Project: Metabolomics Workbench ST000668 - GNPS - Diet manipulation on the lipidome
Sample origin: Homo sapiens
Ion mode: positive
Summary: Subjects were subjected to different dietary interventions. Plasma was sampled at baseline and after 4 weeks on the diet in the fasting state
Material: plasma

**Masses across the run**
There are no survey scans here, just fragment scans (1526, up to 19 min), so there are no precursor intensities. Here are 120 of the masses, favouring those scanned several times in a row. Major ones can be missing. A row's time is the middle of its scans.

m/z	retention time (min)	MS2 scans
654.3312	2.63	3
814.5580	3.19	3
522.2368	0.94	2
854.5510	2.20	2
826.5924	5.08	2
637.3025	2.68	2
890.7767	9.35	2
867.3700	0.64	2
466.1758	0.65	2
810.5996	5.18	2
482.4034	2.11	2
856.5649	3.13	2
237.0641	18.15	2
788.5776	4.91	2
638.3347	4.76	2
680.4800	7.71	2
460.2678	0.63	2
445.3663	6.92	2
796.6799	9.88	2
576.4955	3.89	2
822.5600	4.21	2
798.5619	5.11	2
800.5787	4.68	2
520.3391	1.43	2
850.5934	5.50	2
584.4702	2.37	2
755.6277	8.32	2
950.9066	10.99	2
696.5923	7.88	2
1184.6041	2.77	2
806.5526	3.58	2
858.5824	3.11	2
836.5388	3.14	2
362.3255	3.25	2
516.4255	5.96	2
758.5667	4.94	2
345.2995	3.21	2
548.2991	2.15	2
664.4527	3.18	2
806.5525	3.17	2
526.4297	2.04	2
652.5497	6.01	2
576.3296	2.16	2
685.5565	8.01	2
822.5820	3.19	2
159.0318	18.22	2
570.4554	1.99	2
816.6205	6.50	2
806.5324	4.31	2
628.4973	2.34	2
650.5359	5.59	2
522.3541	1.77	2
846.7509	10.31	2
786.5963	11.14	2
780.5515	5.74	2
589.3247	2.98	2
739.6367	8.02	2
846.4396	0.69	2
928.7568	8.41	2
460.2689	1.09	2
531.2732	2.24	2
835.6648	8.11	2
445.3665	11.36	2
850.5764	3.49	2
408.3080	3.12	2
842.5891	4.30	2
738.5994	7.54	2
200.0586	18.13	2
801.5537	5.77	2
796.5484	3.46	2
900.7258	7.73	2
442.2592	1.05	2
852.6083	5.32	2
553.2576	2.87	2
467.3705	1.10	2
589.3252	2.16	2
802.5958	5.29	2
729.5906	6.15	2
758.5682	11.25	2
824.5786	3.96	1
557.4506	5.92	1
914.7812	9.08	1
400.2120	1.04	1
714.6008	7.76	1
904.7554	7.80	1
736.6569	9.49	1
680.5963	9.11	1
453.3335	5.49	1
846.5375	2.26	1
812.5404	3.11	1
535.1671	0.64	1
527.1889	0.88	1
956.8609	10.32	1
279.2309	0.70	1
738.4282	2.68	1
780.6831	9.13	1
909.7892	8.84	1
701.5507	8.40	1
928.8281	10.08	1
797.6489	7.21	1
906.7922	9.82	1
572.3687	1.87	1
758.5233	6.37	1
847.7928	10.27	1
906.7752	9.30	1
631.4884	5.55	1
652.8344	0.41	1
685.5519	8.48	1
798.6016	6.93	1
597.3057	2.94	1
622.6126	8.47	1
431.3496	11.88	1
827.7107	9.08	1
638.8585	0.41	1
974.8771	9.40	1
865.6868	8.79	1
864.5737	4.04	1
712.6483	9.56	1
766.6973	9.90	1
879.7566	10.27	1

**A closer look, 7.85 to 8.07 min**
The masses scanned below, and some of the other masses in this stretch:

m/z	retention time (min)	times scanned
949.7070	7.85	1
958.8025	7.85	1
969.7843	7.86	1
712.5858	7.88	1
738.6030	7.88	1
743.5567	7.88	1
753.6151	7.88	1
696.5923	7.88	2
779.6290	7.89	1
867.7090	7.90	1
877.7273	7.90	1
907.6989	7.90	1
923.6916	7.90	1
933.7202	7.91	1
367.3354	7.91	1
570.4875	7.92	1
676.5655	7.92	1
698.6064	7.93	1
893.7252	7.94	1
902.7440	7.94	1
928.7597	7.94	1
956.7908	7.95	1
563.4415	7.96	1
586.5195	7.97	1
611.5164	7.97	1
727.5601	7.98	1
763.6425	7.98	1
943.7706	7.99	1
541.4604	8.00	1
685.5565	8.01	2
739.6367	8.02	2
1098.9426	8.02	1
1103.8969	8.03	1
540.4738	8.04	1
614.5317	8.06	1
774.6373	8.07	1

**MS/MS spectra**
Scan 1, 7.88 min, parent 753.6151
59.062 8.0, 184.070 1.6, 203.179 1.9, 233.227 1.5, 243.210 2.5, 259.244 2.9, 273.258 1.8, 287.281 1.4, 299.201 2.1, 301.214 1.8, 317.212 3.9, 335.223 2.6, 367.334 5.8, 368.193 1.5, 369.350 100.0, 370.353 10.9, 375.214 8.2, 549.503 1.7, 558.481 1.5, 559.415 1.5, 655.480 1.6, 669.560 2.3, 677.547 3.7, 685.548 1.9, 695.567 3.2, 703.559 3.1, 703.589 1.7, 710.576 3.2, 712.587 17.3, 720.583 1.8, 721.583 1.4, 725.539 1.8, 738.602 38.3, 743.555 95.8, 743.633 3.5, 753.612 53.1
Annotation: Best ion formula, uncertain: C47H81N2O5+. This ion alone may not settle the call.

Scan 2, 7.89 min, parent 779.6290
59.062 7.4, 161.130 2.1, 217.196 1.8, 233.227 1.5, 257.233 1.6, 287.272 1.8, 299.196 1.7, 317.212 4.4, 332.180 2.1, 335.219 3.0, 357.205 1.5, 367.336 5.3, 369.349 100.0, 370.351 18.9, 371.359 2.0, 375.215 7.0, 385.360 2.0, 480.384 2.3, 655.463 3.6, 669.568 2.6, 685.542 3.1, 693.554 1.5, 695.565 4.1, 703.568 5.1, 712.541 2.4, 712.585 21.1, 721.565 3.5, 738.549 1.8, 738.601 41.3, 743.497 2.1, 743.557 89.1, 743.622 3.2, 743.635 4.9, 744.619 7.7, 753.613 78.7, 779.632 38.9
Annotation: Ion formula C49H83N2O5+; adduct and structure open. This ion alone may not settle the call.
Fragment ions: 317.212 C20H29O3+; 367.336 C27H43+; 369.349 C27H45+; 375.215 C22H31O5+; 703.568 C47H75O4+ (C2H8N2O lost); 712.585 C45H78NO5+ (C4H5N lost); 738.601 C47H80NO5+ (C2H3N lost); 753.613 C47H81N2O5+ (C2H2 lost); 779.632 C49H83N2O5+ precursor

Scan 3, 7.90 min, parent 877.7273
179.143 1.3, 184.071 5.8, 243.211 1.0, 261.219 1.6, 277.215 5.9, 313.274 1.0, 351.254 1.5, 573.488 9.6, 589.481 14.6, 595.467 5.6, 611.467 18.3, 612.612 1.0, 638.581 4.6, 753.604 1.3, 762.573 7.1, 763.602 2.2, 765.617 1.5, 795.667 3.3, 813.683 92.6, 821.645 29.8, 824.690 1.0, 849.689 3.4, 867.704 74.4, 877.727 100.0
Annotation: Best ion formula, uncertain: C57H97O6+.

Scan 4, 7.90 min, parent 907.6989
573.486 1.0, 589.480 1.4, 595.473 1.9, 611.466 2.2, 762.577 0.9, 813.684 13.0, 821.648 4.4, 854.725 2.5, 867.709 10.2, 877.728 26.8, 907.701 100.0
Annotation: Best ion formula, uncertain: C55H96NaO8+. This ion alone may not settle the call.

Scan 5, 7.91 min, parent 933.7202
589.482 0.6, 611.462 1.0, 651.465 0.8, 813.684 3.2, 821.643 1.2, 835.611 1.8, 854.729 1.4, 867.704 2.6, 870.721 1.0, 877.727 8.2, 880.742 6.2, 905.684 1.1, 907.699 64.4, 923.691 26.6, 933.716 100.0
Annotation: Best ion formula, uncertain: C57H98NaO8+. This ion alone may not settle the call.

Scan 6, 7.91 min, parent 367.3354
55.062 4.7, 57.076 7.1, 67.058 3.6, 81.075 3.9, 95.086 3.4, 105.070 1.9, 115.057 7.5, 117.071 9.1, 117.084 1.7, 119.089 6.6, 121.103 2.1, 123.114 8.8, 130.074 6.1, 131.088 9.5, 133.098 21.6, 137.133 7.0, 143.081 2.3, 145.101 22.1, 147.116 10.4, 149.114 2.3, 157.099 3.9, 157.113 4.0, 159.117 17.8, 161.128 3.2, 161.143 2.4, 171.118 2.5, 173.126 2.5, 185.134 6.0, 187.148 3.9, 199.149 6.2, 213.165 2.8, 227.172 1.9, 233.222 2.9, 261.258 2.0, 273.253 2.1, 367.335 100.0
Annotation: Ion formula C27H43+; adduct and structure open. May be an in-source fragment.

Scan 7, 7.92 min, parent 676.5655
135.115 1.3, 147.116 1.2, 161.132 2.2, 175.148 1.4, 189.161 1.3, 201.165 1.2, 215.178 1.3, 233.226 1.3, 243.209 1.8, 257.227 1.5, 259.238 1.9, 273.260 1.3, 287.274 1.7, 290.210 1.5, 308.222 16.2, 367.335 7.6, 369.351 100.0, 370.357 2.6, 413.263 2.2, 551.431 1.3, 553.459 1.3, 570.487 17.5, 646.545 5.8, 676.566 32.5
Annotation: Ion C45H74NO3+, likely [M+H]+ of C45H73NO3; structure open.
Possible structures (probability): C=CCCCCCCCCCOc1ccc(C(=O)OC2CCC3(C)C(=CCC4C3CCC3(C)C(C(C)CCCC(C)C)CCC43)C2)cc1 as [M+NH4]+: 7%; CC(C)CCCC(C)C1CCC2C3CC=C4CC(OC(=O)CCCCCCCCCCCOc5cccc(N)c5)CCC4(C)C3CCC12C as [M+H]+: 7%; CC(C)CCCC(C)C1CCC2C3CC=C4CC(OC(=O)CCCCCCCCCCCOc5ccc(N)cc5)CCC4(C)C3CCC12C as [M+H]+ (in silico): 5%; not listed: 81%
Fragment ions: 308.222 C18H30NO3+; 367.335 C27H43+; 369.351 C27H45+; 570.487 C37H64NO3+; 676.566 C45H74NO3+ precursor

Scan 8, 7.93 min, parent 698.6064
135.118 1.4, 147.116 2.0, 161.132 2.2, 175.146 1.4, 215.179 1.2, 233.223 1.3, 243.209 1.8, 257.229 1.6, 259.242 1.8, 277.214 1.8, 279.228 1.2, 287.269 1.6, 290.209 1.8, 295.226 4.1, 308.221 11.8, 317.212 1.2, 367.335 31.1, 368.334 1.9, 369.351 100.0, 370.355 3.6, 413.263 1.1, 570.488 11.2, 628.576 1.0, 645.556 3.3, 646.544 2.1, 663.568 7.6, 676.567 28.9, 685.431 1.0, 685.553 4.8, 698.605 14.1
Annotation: Likely the lipid CE 18:2;O2 (C45H76O4, [M+NH4]+).
Fragment ions: 295.226 C18H31O3+; 308.221 C18H30NO3+; 367.335 C27H43+; 369.351 C27H45+; 570.488 C37H64NO3+; 663.568 C45H75O3+ (H2O + NH3 lost); 698.605 C45H80NO4+ precursor

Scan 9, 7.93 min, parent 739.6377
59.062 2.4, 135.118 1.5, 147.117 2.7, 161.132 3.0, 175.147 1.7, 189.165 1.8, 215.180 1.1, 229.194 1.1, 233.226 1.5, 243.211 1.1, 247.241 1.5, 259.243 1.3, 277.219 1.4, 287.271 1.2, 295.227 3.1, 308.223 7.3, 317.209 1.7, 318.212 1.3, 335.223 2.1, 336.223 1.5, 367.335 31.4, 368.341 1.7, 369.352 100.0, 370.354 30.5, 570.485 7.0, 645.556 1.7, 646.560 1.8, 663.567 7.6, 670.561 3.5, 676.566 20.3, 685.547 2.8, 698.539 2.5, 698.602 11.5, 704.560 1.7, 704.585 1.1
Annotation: Best ion formula, uncertain: C47H83N2O4+. This ion alone may not settle the call.
Fragment ions: 308.223 C18H30NO3+; 367.335 C27H43+; 369.352 C27H45+; 570.485 C37H64NO3+; 663.567 C45H75O3+ (C2H8N2O lost); 676.566 C45H74NO3+; 698.602 C45H80NO4+ (C2H3N lost)

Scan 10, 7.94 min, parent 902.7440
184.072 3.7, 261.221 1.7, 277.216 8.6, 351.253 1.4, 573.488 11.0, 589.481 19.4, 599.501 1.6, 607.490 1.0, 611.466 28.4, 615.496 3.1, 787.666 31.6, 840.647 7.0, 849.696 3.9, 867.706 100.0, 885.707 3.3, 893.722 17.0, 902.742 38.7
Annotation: Ion formula C55H100NO8+; adduct and structure open. Likely class: Glycerolipids.
Fragment ions: 277.216 C18H29O2+; 573.488 C37H65O4+; 589.481 C37H65O5+; 787.666 C49H89NO6+•; 867.706 C55H95O7+ (H2O + NH3 lost); 902.742 C55H100NO8+ precursor

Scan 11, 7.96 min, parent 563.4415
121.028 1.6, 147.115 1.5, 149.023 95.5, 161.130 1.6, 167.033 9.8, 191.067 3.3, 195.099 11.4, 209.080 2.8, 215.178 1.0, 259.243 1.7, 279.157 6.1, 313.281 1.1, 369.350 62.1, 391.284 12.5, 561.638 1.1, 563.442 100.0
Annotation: Ion C36H60NaO3+, likely [M+Na]+ of C36H60O3; structure open. Likely class: Steroids and steroid derivatives. This ion alone may not settle the call.
Fragment ions: 149.023 C8H5O3+; 195.099 C9H16NaO3+; 563.442 C36H60NaO3+ precursor

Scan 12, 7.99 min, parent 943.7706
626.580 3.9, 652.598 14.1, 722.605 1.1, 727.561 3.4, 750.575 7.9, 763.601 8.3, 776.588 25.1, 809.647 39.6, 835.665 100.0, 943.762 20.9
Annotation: Best ion formula, uncertain: C57H103N2O8+. This ion alone may not settle the call. Some main peaks are unassigned, so the spectrum may be mixed.

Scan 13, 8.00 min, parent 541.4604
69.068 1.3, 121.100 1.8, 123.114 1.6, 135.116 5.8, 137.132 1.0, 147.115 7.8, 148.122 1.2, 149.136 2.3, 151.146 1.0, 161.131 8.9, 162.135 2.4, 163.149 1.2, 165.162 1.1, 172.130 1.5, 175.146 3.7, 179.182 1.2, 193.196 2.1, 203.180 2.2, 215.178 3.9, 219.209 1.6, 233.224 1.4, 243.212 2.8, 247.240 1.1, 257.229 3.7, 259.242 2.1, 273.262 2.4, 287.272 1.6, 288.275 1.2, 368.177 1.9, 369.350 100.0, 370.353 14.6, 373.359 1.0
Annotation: Elutes with scan 11, and the two masses fit one molecule, C36H60O3, as [M+Na]+ there and [M+H]+ here. Tentatively CC(C)CCCC(C)C1CCC2C3CC=C4CC(OC(=O)CCCCCCCC=O)CCC4(C)C3CCC12C or a related isomer (C36H60O3, [M+H]+). Likely class: Steroids and steroid derivatives.
Possible structures for C36H60O3 [M+H]+ (probability): CC(C)CCCC(C)C1CCC2C3CC=C4CC(OC(=O)CCCCCCCC=O)CCC4(C)C3CCC12C: 22%; CC(=O)CCCCCCC(=O)OC1CCC2(C)C(=CCC3C2CCC2(C)C(C(C)CCCC(C)C)CCC32)C1: 22%; CC(C)CCCC(C)C1CCC2C3CC=C4CC(OC(=O)CCC(=O)CC(C)(C)C)CCC4(C)C3CCC12C: 3%; not listed: 53%
Fragment ions: 135.116 C10H15+; 161.131 C12H17+; 369.350 C27H45+

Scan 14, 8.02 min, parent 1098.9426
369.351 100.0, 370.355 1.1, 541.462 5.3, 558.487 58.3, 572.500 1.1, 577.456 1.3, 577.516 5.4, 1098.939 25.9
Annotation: Appears at about the same time as scan 13, and together they fit one molecule, C36H60O3, as [M+H]+ there and [2M+NH4]+ here. So this ion is probably C72H124NO6+.
Fragment ions: 369.351 C27H45+; 1098.939 C72H124NO6+ precursor

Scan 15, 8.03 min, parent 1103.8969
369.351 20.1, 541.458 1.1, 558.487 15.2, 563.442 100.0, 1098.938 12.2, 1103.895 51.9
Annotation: Elutes with scan 13, and together they fit one molecule, C36H60O3, as [M+H]+ there and [2M+Na]+ here. That would make the ion C72H120NaO6+.

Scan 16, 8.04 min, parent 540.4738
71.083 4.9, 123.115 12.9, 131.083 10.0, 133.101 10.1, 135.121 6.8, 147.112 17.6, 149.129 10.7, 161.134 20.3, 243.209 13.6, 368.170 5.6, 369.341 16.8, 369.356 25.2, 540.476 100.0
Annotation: Small ions: 147.112 C6H15N2O2+, 133.101 C10H13+.

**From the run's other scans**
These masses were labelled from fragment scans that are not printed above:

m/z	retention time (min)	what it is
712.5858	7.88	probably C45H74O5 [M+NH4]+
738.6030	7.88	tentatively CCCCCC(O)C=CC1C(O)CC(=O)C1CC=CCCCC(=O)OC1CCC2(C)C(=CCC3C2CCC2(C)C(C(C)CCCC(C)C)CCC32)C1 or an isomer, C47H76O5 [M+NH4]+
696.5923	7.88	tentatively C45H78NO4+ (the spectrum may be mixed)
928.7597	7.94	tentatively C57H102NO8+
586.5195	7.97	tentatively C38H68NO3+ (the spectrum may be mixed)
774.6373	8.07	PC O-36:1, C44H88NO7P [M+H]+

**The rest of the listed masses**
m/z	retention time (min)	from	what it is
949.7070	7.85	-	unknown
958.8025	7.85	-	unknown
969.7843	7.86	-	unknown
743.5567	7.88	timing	probably [M+Na]+ of the molecule that gives 738.6030 (C47H76O5)
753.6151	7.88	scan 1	tentatively C47H81N2O5+
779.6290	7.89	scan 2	probably C49H83N2O5+
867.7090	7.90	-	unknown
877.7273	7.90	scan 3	tentatively C57H97O6+
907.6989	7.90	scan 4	tentatively C55H96NaO8+
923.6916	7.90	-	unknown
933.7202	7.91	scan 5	tentatively C57H98NaO8+
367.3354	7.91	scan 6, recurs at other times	probably C27H43+ (perhaps background, or a peak's tail)
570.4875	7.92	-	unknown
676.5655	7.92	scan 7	probably C45H73NO3 [M+H]+
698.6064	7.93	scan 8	likely CE 18:2;O2, C45H76O4 [M+NH4]+
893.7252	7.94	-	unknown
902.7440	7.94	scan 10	C55H100NO8+
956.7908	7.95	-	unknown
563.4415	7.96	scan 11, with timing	probably [M+Na]+ of the molecule that gives 541.4604 (C36H60O3)
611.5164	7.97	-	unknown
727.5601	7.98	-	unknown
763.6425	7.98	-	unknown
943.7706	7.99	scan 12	tentatively C57H103N2O8+ (the spectrum may be mixed)
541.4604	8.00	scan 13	tentatively CC(C)CCCC(C)C1CCC2C3CC=C4CC(OC(=O)CCCCCCCC=O)CCC4(C)C3CCC12C or an isomer, C36H60O3 [M+H]+
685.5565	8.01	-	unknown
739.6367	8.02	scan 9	tentatively C47H83N2O4+
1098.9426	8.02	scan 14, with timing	probably [2M+NH4]+ of the molecule that gives 541.4604 (C36H60O3)
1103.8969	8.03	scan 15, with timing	probably [2M+Na]+ of the molecule that gives 541.4604 (C36H60O3)
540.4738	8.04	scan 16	unknown
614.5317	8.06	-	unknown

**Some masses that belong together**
- At 7.88 min, 2 masses probably come from one molecule, tentatively CCCCCC(O)C=CC1C(O)CC(=O)C1CC=CCCCC(=O)OC1CCC2(C)C(=CCC3C2CCC2(C)C(C(C)CCCC(C)C)CCC32)C1 or an isomer (C47H76O5): 738.6030 [M+NH4]+ and 743.5567 [M+Na]+.
- At 8.00 min, 4 masses probably come from one molecule, tentatively CC(C)CCCC(C)C1CCC2C3CC=C4CC(OC(=O)CCCCCCCC=O)CCC4(C)C3CCC12C or an isomer (C36H60O3): 541.4604 [M+H]+, 563.4415 [M+Na]+, 1103.8969 [2M+Na]+ and 1098.9426 [2M+NH4]+.